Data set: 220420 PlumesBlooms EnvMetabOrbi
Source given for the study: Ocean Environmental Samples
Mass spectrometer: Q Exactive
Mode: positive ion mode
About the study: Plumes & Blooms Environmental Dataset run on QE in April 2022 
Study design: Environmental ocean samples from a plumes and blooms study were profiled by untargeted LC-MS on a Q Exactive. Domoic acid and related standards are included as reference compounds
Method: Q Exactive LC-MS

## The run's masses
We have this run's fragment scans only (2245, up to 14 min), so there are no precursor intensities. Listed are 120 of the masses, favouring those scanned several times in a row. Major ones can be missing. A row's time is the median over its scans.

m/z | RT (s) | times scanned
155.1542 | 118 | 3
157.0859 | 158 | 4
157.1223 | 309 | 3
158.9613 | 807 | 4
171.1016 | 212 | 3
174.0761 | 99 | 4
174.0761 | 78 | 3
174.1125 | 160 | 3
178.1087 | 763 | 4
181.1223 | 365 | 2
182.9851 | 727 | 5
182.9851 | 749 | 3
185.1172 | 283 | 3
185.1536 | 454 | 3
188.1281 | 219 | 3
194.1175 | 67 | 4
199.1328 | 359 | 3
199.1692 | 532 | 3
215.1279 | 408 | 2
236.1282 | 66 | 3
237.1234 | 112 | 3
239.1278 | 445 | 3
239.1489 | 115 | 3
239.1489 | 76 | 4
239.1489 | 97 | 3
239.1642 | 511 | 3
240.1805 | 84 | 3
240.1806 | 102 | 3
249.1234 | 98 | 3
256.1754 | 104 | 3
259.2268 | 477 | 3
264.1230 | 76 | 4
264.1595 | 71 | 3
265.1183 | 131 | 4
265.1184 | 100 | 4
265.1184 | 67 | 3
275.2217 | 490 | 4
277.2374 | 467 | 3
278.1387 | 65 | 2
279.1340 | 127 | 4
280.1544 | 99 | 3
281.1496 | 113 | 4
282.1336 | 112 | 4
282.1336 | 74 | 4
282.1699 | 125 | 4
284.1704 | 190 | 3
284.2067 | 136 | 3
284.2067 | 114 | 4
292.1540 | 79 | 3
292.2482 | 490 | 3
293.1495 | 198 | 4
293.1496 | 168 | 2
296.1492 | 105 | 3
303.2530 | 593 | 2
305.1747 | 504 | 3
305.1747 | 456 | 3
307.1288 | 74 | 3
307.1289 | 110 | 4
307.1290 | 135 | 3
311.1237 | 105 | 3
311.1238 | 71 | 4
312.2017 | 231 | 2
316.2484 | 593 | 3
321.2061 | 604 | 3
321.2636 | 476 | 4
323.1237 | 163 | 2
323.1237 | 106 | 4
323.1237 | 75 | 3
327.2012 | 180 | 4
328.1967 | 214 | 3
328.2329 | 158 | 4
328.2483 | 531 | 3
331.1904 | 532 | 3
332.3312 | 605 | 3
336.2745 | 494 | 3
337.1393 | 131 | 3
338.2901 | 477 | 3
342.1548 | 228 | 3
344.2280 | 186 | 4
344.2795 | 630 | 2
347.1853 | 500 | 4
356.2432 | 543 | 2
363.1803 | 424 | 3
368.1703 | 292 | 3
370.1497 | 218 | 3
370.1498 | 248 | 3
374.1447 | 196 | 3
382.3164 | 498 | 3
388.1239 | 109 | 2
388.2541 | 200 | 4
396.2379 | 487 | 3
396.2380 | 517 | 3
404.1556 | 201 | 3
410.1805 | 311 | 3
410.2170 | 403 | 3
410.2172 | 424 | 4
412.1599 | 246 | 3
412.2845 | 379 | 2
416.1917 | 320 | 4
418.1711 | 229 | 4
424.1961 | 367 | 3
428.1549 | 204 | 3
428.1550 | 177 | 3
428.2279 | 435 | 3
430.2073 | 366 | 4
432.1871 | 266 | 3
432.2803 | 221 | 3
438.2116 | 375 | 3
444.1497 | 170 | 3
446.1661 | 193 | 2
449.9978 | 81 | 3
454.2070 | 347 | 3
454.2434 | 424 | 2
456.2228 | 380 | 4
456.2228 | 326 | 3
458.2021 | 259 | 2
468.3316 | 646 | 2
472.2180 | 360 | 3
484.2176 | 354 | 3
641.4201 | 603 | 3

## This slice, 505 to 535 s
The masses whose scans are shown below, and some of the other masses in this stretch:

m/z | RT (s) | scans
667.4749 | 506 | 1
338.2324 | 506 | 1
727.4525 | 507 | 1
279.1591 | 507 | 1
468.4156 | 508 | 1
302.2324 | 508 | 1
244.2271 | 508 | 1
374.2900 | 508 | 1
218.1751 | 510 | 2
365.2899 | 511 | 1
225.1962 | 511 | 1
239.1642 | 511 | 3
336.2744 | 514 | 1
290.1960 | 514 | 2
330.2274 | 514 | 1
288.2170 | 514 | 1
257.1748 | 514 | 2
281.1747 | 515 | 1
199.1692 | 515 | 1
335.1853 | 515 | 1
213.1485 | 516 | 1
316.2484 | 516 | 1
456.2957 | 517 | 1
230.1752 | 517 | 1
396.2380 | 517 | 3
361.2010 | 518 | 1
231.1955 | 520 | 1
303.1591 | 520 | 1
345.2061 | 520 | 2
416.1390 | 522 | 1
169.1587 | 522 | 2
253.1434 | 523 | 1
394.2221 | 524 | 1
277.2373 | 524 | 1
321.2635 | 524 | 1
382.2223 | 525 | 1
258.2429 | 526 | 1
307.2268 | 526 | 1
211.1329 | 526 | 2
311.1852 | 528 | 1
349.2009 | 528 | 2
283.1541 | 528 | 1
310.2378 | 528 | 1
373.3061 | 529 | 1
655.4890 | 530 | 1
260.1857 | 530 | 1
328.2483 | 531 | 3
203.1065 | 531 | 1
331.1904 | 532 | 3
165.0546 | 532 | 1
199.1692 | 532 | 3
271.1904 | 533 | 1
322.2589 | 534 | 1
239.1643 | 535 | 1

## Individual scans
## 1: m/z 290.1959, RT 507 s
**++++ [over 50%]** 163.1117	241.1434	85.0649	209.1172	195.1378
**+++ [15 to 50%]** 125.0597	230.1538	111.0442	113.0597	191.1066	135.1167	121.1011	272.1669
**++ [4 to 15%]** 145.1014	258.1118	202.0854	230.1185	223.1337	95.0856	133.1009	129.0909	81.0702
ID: Likely formula C14H24O5 ([M+NH4]+, ion C14H28NO5+). (p = 0.95).
Peak assignments: 81.0702: C6H9+; 85.0649: C5H9O+; 95.0856: C7H11+; 111.0442: C6H7O2+; 113.0597: C6H9O2+; 121.1011: C9H13+; 125.0597: C7H9O2+; 129.0909: C7H13O2+; 135.1167: C10H15+; 145.1014: C11H13+; 163.1117: C11H15O+; 191.1066: C12H15O2+; 195.1378: C12H19O2+; 209.1172: C12H17O3+; 223.1337: C13H19O3+; 241.1434: C13H21O4+

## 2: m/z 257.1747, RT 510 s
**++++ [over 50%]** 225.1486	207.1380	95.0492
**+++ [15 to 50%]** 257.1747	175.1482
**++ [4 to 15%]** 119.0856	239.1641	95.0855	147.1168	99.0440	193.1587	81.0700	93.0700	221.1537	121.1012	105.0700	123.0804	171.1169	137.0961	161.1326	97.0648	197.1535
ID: Composition C14H25O4+; not identified further. (p = 1.00). Likely class: Fatty Acyls.
Peak assignments: 81.0700: C6H9+; 93.0700: C7H9+; 95.0492: C6H7O+; 95.0855: C7H11+; 97.0648: C6H9O+; 99.0440: C5H7O2+; 105.0700: C8H9+; 119.0856: C9H11+; 121.1012: C9H13+; 123.0804: C8H11O+; 137.0961: C9H13O+; 147.1168: C11H15+; 161.1326: C12H17+; 171.1169: C13H15+; 175.1482: C13H19+; 193.1587: C13H21O+ loss of CH2O2 + H2O; 197.1535: C12H21O2+ loss of C2H4O2; 207.1380: C13H19O2+; 221.1537: C14H21O2+ loss of 2 H2O; 225.1486: C13H21O3+ loss of CH4O; 239.1641: C14H23O3+ loss of H2O; 257.1747: precursor

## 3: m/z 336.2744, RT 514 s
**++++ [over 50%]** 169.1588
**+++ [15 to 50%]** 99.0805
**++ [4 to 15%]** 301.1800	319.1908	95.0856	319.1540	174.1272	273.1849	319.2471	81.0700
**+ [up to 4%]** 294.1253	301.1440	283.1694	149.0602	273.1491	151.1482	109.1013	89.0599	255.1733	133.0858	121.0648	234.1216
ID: Likely formula C17H34O5 ([M+NH4]+, ion C17H38NO5+). (p = 0.95). Likely class: Organooxygen compounds.
Peak assignments: 81.0700: C6H9+; 95.0856: C7H11+; 99.0805: C6H11O+; 169.1588: C11H21O+; 174.1272: C12H16N+; 319.2471: C17H35O5+ loss of NH3

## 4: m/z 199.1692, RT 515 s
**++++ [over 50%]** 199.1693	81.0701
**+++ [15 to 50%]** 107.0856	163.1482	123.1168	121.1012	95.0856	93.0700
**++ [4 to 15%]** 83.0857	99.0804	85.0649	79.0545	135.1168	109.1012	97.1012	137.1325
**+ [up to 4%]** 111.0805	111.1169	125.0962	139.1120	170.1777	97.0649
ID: Composition C12H23O2+; not identified further. (p = 1.00).
Peak assignments: 79.0545: C6H7+; 81.0701: C6H9+; 83.0857: C6H11+; 85.0649: C5H9O+; 93.0700: C7H9+; 95.0856: C7H11+; 97.1012: C7H13+; 99.0804: C6H11O+; 107.0856: C8H11+; 109.1012: C8H13+ loss of C4H10O2; 121.1012: C9H13+; 123.1168: C9H15+ loss of C3H8O2; 135.1168: C10H15+; 137.1325: C10H17+ loss of C2H6O2; 163.1482: C12H19+ loss of 2 H2O; 199.1693: precursor

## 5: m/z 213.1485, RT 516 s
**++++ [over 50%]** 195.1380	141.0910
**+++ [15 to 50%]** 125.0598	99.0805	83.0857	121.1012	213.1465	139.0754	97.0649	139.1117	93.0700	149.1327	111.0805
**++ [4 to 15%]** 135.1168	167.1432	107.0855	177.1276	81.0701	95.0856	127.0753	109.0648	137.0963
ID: Composition C12H21O3+; not identified further. (p = 1.00).
Peak assignments: 81.0701: C6H9+; 83.0857: C6H11+; 93.0700: C7H9+; 95.0856: C7H11+; 97.0649: C6H9O+; 99.0805: C6H11O+; 107.0855: C8H11+; 109.0648: C7H9O+; 111.0805: C7H11O+; 121.1012: C9H13+ loss of C3H8O3; 125.0598: C7H9O2+ loss of C5H12O; 127.0753: C7H11O2+ loss of C5H10O; 135.1168: C10H15+ loss of C2H6O3; 137.0963: C9H13O+ loss of C3H8O2; 139.0754: C8H11O2+ loss of C4H10O; 139.1117: C9H15O+ loss of C3H6O2; 141.0910: C8H13O2+ loss of C4H8O; 149.1327: C11H17+ loss of CH2O2 + H2O; 167.1432: C11H19O+ loss of CH2O2; 177.1276: C12H17O+ loss of 2 H2O; 195.1380: C12H19O2+ loss of H2O; 213.1465: precursor

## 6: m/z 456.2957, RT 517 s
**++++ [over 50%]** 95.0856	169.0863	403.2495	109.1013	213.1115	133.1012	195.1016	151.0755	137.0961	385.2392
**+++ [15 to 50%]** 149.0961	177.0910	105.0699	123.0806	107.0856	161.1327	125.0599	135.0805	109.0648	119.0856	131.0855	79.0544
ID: Likely formula C24H38O7 ([M+NH4]+, ion C24H42NO7+). (p = 0.98).
Peak assignments: 79.0544: C6H7+; 95.0856: C7H11+; 105.0699: C8H9+; 107.0856: C8H11+; 109.0648: C7H9O+; 109.1013: C8H13+; 119.0856: C9H11+; 123.0806: C8H11O+; 125.0599: C7H9O2+; 131.0855: C10H11+; 135.0805: C9H11O+; 137.0961: C9H13O+; 149.0961: C10H13O+; 151.0755: C9H11O2+; 161.1327: C12H17+; 169.0863: C9H13O3+; 177.0910: C11H13O2+; 195.1016: C11H15O3+; 213.1115: C11H17O4+

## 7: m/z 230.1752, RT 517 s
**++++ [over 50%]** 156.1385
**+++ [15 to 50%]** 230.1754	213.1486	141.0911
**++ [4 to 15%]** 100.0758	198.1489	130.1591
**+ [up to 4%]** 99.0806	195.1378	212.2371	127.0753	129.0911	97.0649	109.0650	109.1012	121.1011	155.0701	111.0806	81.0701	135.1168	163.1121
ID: Composition C12H24NO3+; not identified further. (p = 1.00).
Peak assignments: 141.0911: C8H13O2+ loss of C4H11NO; 156.1385: C9H18NO+ loss of C3H6O2; 198.1489: C11H20NO2+ loss of CH4O; 213.1486: C12H21O3+ loss of NH3; 230.1754: precursor

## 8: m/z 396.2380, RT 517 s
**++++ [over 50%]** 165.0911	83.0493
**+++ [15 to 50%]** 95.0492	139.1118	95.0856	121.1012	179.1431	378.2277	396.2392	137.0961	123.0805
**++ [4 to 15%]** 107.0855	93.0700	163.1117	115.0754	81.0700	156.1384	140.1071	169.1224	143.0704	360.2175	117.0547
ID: Composition C21H34NO6+; not identified further. (p = 1.00).
Peak assignments: 81.0700: C6H9+; 83.0493: C5H7O+; 93.0700: C7H9+; 95.0492: C6H7O+; 95.0856: C7H11+; 107.0855: C8H11+; 115.0754: C6H11O2+; 117.0547: C5H9O3+; 121.1012: C9H13+; 123.0805: C8H11O+; 137.0961: C9H13O+; 139.1118: C9H15O+; 140.1071: C8H14NO+; 143.0704: C7H11O3+; 156.1384: C9H18NO+; 163.1117: C11H15O+; 165.0911: C10H13O2+; 169.1224: C10H17O2+; 179.1431: C12H19O+; 360.2175: C21H30NO4+ loss of 2 H2O; 378.2277: C21H32NO5+ loss of H2O; 396.2392: precursor

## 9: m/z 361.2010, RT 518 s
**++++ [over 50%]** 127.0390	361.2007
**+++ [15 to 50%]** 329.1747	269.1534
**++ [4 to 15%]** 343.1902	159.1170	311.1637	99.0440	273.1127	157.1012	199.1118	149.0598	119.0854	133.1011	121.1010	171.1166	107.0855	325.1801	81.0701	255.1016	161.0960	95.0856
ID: Likely formula C21H28O5 ([M+H]+, ion C21H29O5+). (p = 0.76).
Peak assignments: 81.0701: C6H9+; 95.0856: C7H11+; 99.0440: C5H7O2+; 107.0855: C8H11+; 119.0854: C9H11+; 121.1010: C9H13+; 127.0390: C6H7O3+; 149.0598: C9H9O2+; 157.1012: C12H13+; 159.1170: C12H15+; 161.0960: C11H13O+; 171.1166: C13H15+; 199.1118: C14H15O+; 269.1534: C18H21O2+ loss of C3H8O3; 273.1127: C16H17O4+ loss of C5H12O; 311.1637: C20H23O3+; 325.1801: C21H25O3+ loss of 2 H2O; 329.1747: C20H25O4+ loss of CH4O; 343.1902: C21H27O4+ loss of H2O; 361.2007: precursor

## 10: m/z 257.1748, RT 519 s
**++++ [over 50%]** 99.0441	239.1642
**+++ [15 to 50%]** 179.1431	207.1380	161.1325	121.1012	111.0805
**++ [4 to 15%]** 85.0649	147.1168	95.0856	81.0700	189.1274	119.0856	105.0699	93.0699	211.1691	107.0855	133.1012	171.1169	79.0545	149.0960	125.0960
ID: Composition C14H25O4+; not identified further. (p = 1.00).
Peak assignments: 79.0545: C6H7+; 81.0700: C6H9+; 85.0649: C5H9O+; 93.0699: C7H9+; 95.0856: C7H11+; 99.0441: C5H7O2+; 105.0699: C8H9+; 107.0855: C8H11+; 111.0805: C7H11O+; 119.0856: C9H11+; 121.1012: C9H13+; 125.0960: C8H13O+; 147.1168: C11H15+; 161.1325: C12H17+; 171.1169: C13H15+; 179.1431: C12H19O+ loss of C2H6O3; 189.1274: C13H17O+; 207.1380: C13H19O2+; 211.1691: C13H23O2+ loss of CH2O2; 239.1642: C14H23O3+ loss of H2O

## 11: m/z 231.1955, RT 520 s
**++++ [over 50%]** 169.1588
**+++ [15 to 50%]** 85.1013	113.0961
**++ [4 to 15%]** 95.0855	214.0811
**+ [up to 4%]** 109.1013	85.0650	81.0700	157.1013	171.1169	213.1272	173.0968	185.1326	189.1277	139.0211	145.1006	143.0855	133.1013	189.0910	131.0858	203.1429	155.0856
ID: Likely formula C13H26O3 ([M+H]+, ion C13H27O3+). (p = 0.98). Likely class: Organooxygen compounds.
Peak assignments: 85.1013: C6H13+; 95.0855: C7H11+; 113.0961: C7H13O+; 169.1588: C11H21O+ loss of C2H6O2

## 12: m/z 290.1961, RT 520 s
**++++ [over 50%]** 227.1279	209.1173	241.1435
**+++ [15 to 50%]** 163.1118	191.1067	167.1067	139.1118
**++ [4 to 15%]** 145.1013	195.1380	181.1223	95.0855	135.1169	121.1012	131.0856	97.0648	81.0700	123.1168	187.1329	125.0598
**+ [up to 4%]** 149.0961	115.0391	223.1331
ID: Composition C14H28NO5+; not identified further. (p = 1.00).
Peak assignments: 81.0700: C6H9+; 95.0855: C7H11+; 97.0648: C6H9O+; 121.1012: C9H13+; 123.1168: C9H15+; 125.0598: C7H9O2+; 131.0856: C10H11+; 135.1169: C10H15+; 139.1118: C9H15O+; 145.1013: C11H13+; 163.1118: C11H15O+; 181.1223: C11H17O2+; 187.1329: C10H19O3+; 191.1067: C12H15O2+; 195.1380: C12H19O2+; 209.1173: C12H17O3+; 227.1279: C12H19O4+; 241.1435: C13H21O4+

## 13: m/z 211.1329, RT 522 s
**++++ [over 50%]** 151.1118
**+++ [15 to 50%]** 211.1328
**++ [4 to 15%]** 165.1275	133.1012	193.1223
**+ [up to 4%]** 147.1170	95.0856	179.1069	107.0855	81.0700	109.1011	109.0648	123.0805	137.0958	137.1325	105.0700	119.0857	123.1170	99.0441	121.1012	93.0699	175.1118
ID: Likely formula C12H18O3 ([M+H]+, ion C12H19O3+). (p = 0.92).
Peak assignments: 151.1118: C10H15O+ loss of C2H4O2; 165.1275: C11H17O+ loss of CH2O2; 193.1223: C12H17O2+ loss of H2O; 211.1328: precursor
Possible structures for C12H18O3 [M+H]+ (probability): Jasmonic acid, CCC=CCC1C(=O)CCC1CC(=O)O: 0.21; CCCc1oc(CCC(=O)O)c(C)c1C (in silico): 0.09; not listed: 0.70

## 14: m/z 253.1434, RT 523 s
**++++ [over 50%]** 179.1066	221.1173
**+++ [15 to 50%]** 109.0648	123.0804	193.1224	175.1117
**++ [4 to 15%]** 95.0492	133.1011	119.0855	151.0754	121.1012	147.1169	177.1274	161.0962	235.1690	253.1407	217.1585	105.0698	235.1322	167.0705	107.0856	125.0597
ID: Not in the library, but it fragments like Methyl jasmonate (CCC=CCC1C(=O)CCC1CC(=O)OC) offset by +27.9949 = +CO. Formula C14H20O4, [M+H]+. The formula is firmer than the structure.
Peak assignments: 95.0492: C6H7O+; 105.0698: C8H9+; 107.0856: C8H11+; 109.0648: C7H9O+; 119.0855: C9H11+; 121.1012: C9H13+; 123.0804: C8H11O+; 125.0597: C7H9O2+; 147.1169: C11H15+; 151.0754: C9H11O2+; 161.0962: C11H13O+ loss of C3H8O3; 175.1117: C12H15O+ loss of C2H6O3; 177.1274: C12H17O+ loss of C2H4O3; 179.1066: C11H15O2+ loss of C3H6O2; 193.1224: C12H17O2+ loss of C2H4O2; 221.1173: C13H17O3+ loss of CH4O; 235.1322: C14H19O3+ loss of H2O; 253.1407: precursor

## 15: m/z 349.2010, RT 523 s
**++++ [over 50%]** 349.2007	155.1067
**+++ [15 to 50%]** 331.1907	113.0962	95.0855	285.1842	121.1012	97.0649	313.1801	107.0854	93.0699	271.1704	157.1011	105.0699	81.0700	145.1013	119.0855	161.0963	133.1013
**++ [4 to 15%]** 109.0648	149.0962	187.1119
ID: Composition C20H29O5+; not identified further. (p = 1.00).
Peak assignments: 81.0700: C6H9+; 93.0699: C7H9+; 95.0855: C7H11+; 97.0649: C6H9O+; 105.0699: C8H9+; 107.0854: C8H11+; 109.0648: C7H9O+; 113.0962: C7H13O+; 119.0855: C9H11+; 121.1012: C9H13+; 145.1013: C11H13+; 149.0962: C10H13O+; 155.1067: C9H15O2+; 157.1011: C12H13+; 161.0963: C11H13O+; 187.1119: C13H15O+; 271.1704: C18H23O2+ loss of C2H6O3; 285.1842: C19H25O2+ loss of CH2O2 + H2O; 313.1801: C20H25O3+ loss of 2 H2O; 331.1907: C20H27O4+ loss of H2O; 349.2007: precursor

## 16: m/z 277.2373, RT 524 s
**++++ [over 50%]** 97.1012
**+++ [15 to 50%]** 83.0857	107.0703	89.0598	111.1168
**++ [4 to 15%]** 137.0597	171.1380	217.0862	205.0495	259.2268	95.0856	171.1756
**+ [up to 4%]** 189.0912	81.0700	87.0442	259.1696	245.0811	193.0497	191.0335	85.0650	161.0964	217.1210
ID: Likely formula C15H32O4 ([M+H]+, ion C15H33O4+). (p = 0.96).
Peak assignments: 83.0857: C6H11+; 95.0856: C7H11+; 97.1012: C7H13+; 107.0703: C4H11O3+; 111.1168: C8H15+; 259.2268: C15H31O3+ loss of H2O
Possible structures for C15H32O4 [M+H]+ (probability): OCCCCCCCCCCCOCCOCCO (in silico): 0.07; 1-[2-(2-hydroxyethoxy)ethoxy]undecan-2-ol, CCCCCCCCCC(O)COCCOCCO: 0.06; not listed: 0.87

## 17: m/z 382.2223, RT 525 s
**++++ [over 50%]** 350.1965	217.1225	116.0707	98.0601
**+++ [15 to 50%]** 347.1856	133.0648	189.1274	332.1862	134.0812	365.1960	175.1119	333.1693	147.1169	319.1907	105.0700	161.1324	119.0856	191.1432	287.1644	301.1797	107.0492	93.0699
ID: Composition C20H32NO6+; not identified further. (p = 0.99).
Peak assignments: 93.0699: C7H9+; 105.0700: C8H9+; 107.0492: C7H7O+; 119.0856: C9H11+; 133.0648: C9H9O+; 147.1169: C11H15+; 161.1324: C12H17+; 175.1119: C12H15O+; 189.1274: C13H17O+; 191.1432: C13H19O+; 217.1225: C14H17O2+; 287.1644: C18H23O3+; 301.1797: C19H25O3+; 319.1907: C19H27O4+ loss of CH5NO2; 332.1862: C19H26NO4+; 333.1693: C19H25O5+; 347.1856: C20H27O5+ loss of H2O + NH3; 350.1965: C19H28NO5+ loss of CH4O; 365.1960: C20H29O6+ loss of NH3

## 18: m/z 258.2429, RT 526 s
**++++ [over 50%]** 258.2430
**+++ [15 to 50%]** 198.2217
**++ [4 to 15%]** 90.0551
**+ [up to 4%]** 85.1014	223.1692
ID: Likely formula C15H31NO2 ([M+H]+, ion C15H32NO2+). (p = 0.99). Likely class: Carboxylic acids and derivatives.
Peak assignments: 85.1014: C6H13+; 90.0551: C3H8NO2+; 198.2217: C13H28N+ loss of C2H4O2; 258.2430: precursor
Possible structures for C15H31NO2 [M+H]+ (probability): 3-(dodecylamino)propanoic acid, CCCCCCCCCCCCNCCC(=O)O: 0.23; not listed: 0.77

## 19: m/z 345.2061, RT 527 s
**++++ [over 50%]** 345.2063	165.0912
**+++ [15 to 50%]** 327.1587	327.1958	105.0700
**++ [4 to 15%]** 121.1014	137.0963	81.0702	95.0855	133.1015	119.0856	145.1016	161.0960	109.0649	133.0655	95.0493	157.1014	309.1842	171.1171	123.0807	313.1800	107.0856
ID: Composition C21H29O4+; not identified further. (p = 1.00).
Peak assignments: 81.0702: C6H9+; 95.0493: C6H7O+; 95.0855: C7H11+; 105.0700: C8H9+; 107.0856: C8H11+; 109.0649: C7H9O+; 119.0856: C9H11+; 121.1014: C9H13+; 123.0807: C8H11O+; 133.0655: C9H9O+; 137.0963: C9H13O+; 145.1016: C11H13+; 157.1014: C12H13+; 161.0960: C11H13O+; 165.0912: C10H13O2+; 171.1171: C13H15+; 309.1842: C21H25O2+ loss of 2 H2O; 313.1800: C20H25O3+ loss of CH4O; 327.1958: C21H27O3+ loss of H2O; 345.2063: precursor

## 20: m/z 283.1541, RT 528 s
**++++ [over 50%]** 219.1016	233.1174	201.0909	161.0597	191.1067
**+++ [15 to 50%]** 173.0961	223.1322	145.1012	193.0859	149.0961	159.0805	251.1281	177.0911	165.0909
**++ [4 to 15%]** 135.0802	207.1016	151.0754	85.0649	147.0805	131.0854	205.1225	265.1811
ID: Likely formula C15H22O5 ([M+H]+, ion C15H23O5+). (p = 0.83).
Peak assignments: 85.0649: C5H9O+; 131.0854: C10H11+; 135.0802: C9H11O+; 145.1012: C11H13+; 147.0805: C10H11O+; 149.0961: C10H13O+; 151.0754: C9H11O2+; 165.0909: C10H13O2+; 173.0961: C12H13O+; 177.0911: C11H13O2+; 191.1067: C12H15O2+ loss of C3H8O3; 193.0859: C11H13O3+ loss of C4H10O2; 201.0909: C13H13O2+; 205.1225: C13H17O2+ loss of C2H6O3; 207.1016: C12H15O3+ loss of C3H8O2; 219.1016: C13H15O3+; 223.1322: C13H19O3+ loss of C2H4O2; 233.1174: C14H17O3+; 251.1281: C14H19O4+ loss of CH4O

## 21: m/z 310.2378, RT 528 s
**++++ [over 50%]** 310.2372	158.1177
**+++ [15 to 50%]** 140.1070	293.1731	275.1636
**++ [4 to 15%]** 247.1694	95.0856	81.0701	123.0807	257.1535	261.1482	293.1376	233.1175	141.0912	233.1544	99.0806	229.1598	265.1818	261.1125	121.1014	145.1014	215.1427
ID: Composition C18H32NO3+; not identified further. (p = 0.96).
Peak assignments: 81.0701: C6H9+; 95.0856: C7H11+; 99.0806: C6H11O+; 121.1014: C9H13+; 123.0807: C8H11O+; 140.1070: C8H14NO+; 141.0912: C8H13O2+; 145.1014: C11H13+; 158.1177: C8H16NO2+; 215.1427: C15H19O+; 229.1598: C16H21O+; 233.1544: C15H21O2+; 247.1694: C16H23O2+; 310.2372: precursor

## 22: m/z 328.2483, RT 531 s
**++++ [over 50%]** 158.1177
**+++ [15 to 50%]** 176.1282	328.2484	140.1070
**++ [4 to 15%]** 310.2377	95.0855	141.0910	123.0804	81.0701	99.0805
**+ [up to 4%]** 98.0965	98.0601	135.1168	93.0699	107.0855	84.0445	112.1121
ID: [M+H]+ of C18H33NO4; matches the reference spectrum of CC(C)CC1NC(=O)CCCCCCCC(C)OC(=O)CC1O.
Peak assignments: 107.0855: C8H11+; 112.1121: C7H14N+; 123.0804: C8H11O+; 135.1168: C10H15+; 140.1070: C8H14NO+; 158.1177: C8H16NO2+; 176.1282: C8H18NO3+; 310.2377: C18H32NO3+ loss of H2O; 328.2484: precursor

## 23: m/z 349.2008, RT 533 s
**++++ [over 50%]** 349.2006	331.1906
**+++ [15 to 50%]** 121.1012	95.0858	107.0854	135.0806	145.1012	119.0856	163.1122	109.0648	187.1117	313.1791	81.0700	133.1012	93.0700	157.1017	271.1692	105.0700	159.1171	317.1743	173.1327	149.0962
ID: Likely formula C20H28O5 ([M+H]+, ion C20H29O5+). (p = 0.87).
Peak assignments: 81.0700: C6H9+; 93.0700: C7H9+; 95.0858: C7H11+; 105.0700: C8H9+; 107.0854: C8H11+; 109.0648: C7H9O+; 119.0856: C9H11+; 121.1012: C9H13+; 135.0806: C9H11O+; 145.1012: C11H13+; 149.0962: C10H13O+; 157.1017: C12H13+; 159.1171: C12H15+; 163.1122: C11H15O+; 173.1327: C13H17+; 187.1117: C13H15O+; 271.1692: C18H23O2+ loss of C2H6O3; 313.1791: C20H25O3+ loss of 2 H2O; 317.1743: C19H25O4+ loss of CH4O; 331.1906: C20H27O4+ loss of H2O; 349.2006: precursor

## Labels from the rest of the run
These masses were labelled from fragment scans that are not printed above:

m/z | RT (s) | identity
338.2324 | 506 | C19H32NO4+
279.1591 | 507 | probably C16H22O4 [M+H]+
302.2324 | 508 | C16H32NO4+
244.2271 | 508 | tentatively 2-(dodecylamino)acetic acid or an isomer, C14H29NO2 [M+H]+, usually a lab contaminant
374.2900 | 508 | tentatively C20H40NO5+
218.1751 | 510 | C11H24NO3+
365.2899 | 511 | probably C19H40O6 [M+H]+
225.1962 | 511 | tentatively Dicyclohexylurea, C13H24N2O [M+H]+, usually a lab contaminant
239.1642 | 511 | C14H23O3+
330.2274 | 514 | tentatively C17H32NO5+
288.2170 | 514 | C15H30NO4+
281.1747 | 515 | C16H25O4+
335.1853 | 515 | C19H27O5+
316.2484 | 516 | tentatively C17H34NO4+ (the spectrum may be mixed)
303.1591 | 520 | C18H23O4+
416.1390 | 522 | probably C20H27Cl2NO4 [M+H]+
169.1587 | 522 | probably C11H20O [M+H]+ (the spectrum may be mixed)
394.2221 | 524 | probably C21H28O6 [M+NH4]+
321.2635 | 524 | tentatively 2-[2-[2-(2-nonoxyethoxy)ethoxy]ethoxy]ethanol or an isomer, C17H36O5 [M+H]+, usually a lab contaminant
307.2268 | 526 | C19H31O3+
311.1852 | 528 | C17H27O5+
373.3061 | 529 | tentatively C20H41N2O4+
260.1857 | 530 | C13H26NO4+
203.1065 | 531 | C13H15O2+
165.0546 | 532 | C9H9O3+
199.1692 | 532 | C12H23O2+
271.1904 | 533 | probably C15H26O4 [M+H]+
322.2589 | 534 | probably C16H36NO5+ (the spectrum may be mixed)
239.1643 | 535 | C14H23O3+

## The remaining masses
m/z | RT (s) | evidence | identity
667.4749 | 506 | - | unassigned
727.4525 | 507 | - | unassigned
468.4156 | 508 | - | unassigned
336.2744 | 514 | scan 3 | probably C17H34O5 [M+NH4]+
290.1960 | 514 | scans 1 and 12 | probably C14H24O5 [M+NH4]+
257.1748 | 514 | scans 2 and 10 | C14H25O4+
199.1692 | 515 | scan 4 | C12H23O2+
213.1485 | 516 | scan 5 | C12H21O3+
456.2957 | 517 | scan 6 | probably C24H38O7 [M+NH4]+
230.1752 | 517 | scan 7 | C12H24NO3+
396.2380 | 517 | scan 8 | C21H34NO6+
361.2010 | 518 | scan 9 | probably C21H28O5 [M+H]+
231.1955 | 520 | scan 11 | probably C13H26O3 [M+H]+
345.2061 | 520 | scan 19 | C21H29O4+
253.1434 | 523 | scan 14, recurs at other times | probably C14H20O4 [M+H]+ (perhaps background, or a peak's tail)
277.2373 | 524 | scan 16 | probably C15H32O4 [M+H]+
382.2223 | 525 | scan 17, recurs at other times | C20H32NO6+ (perhaps background, or a peak's tail)
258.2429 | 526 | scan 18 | probably C15H31NO2 [M+H]+
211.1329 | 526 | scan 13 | probably C12H18O3 [M+H]+
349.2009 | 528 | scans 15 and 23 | probably C20H28O5 [M+H]+
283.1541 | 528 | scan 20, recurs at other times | probably C15H22O5 [M+H]+ (perhaps background, or a peak's tail)
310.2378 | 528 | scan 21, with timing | probably [M+H-H2O]+ of the molecule that gives 328.2483 (putatively CC(C)CC1NC(=O)CCCCCCCC(C)OC(=O)CC1O)
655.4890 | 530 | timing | probably [2M+H]+ of the molecule that gives 328.2483 (putatively CC(C)CC1NC(=O)CCCCCCCC(C)OC(=O)CC1O)
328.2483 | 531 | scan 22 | putatively CC(C)CC1NC(=O)CCCCCCCC(C)OC(=O)CC1O, C18H33NO4 [M+H]+
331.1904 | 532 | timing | probably [M+H-H2O]+ of the molecule that gives 349.2009 (C20H28O5)

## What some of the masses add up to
- At 528 s, 2 masses probably come from one molecule, C20H28O5: 349.2009 [M+H]+ and 331.1904 [M+H-H2O]+.
- At 531 s, 3 masses probably come from one molecule, putatively CC(C)CC1NC(=O)CCCCCCCC(C)OC(=O)CC1O (C18H33NO4): 328.2483 [M+H]+, 310.2378 [M+H-H2O]+ and 655.4890 [2M+H]+.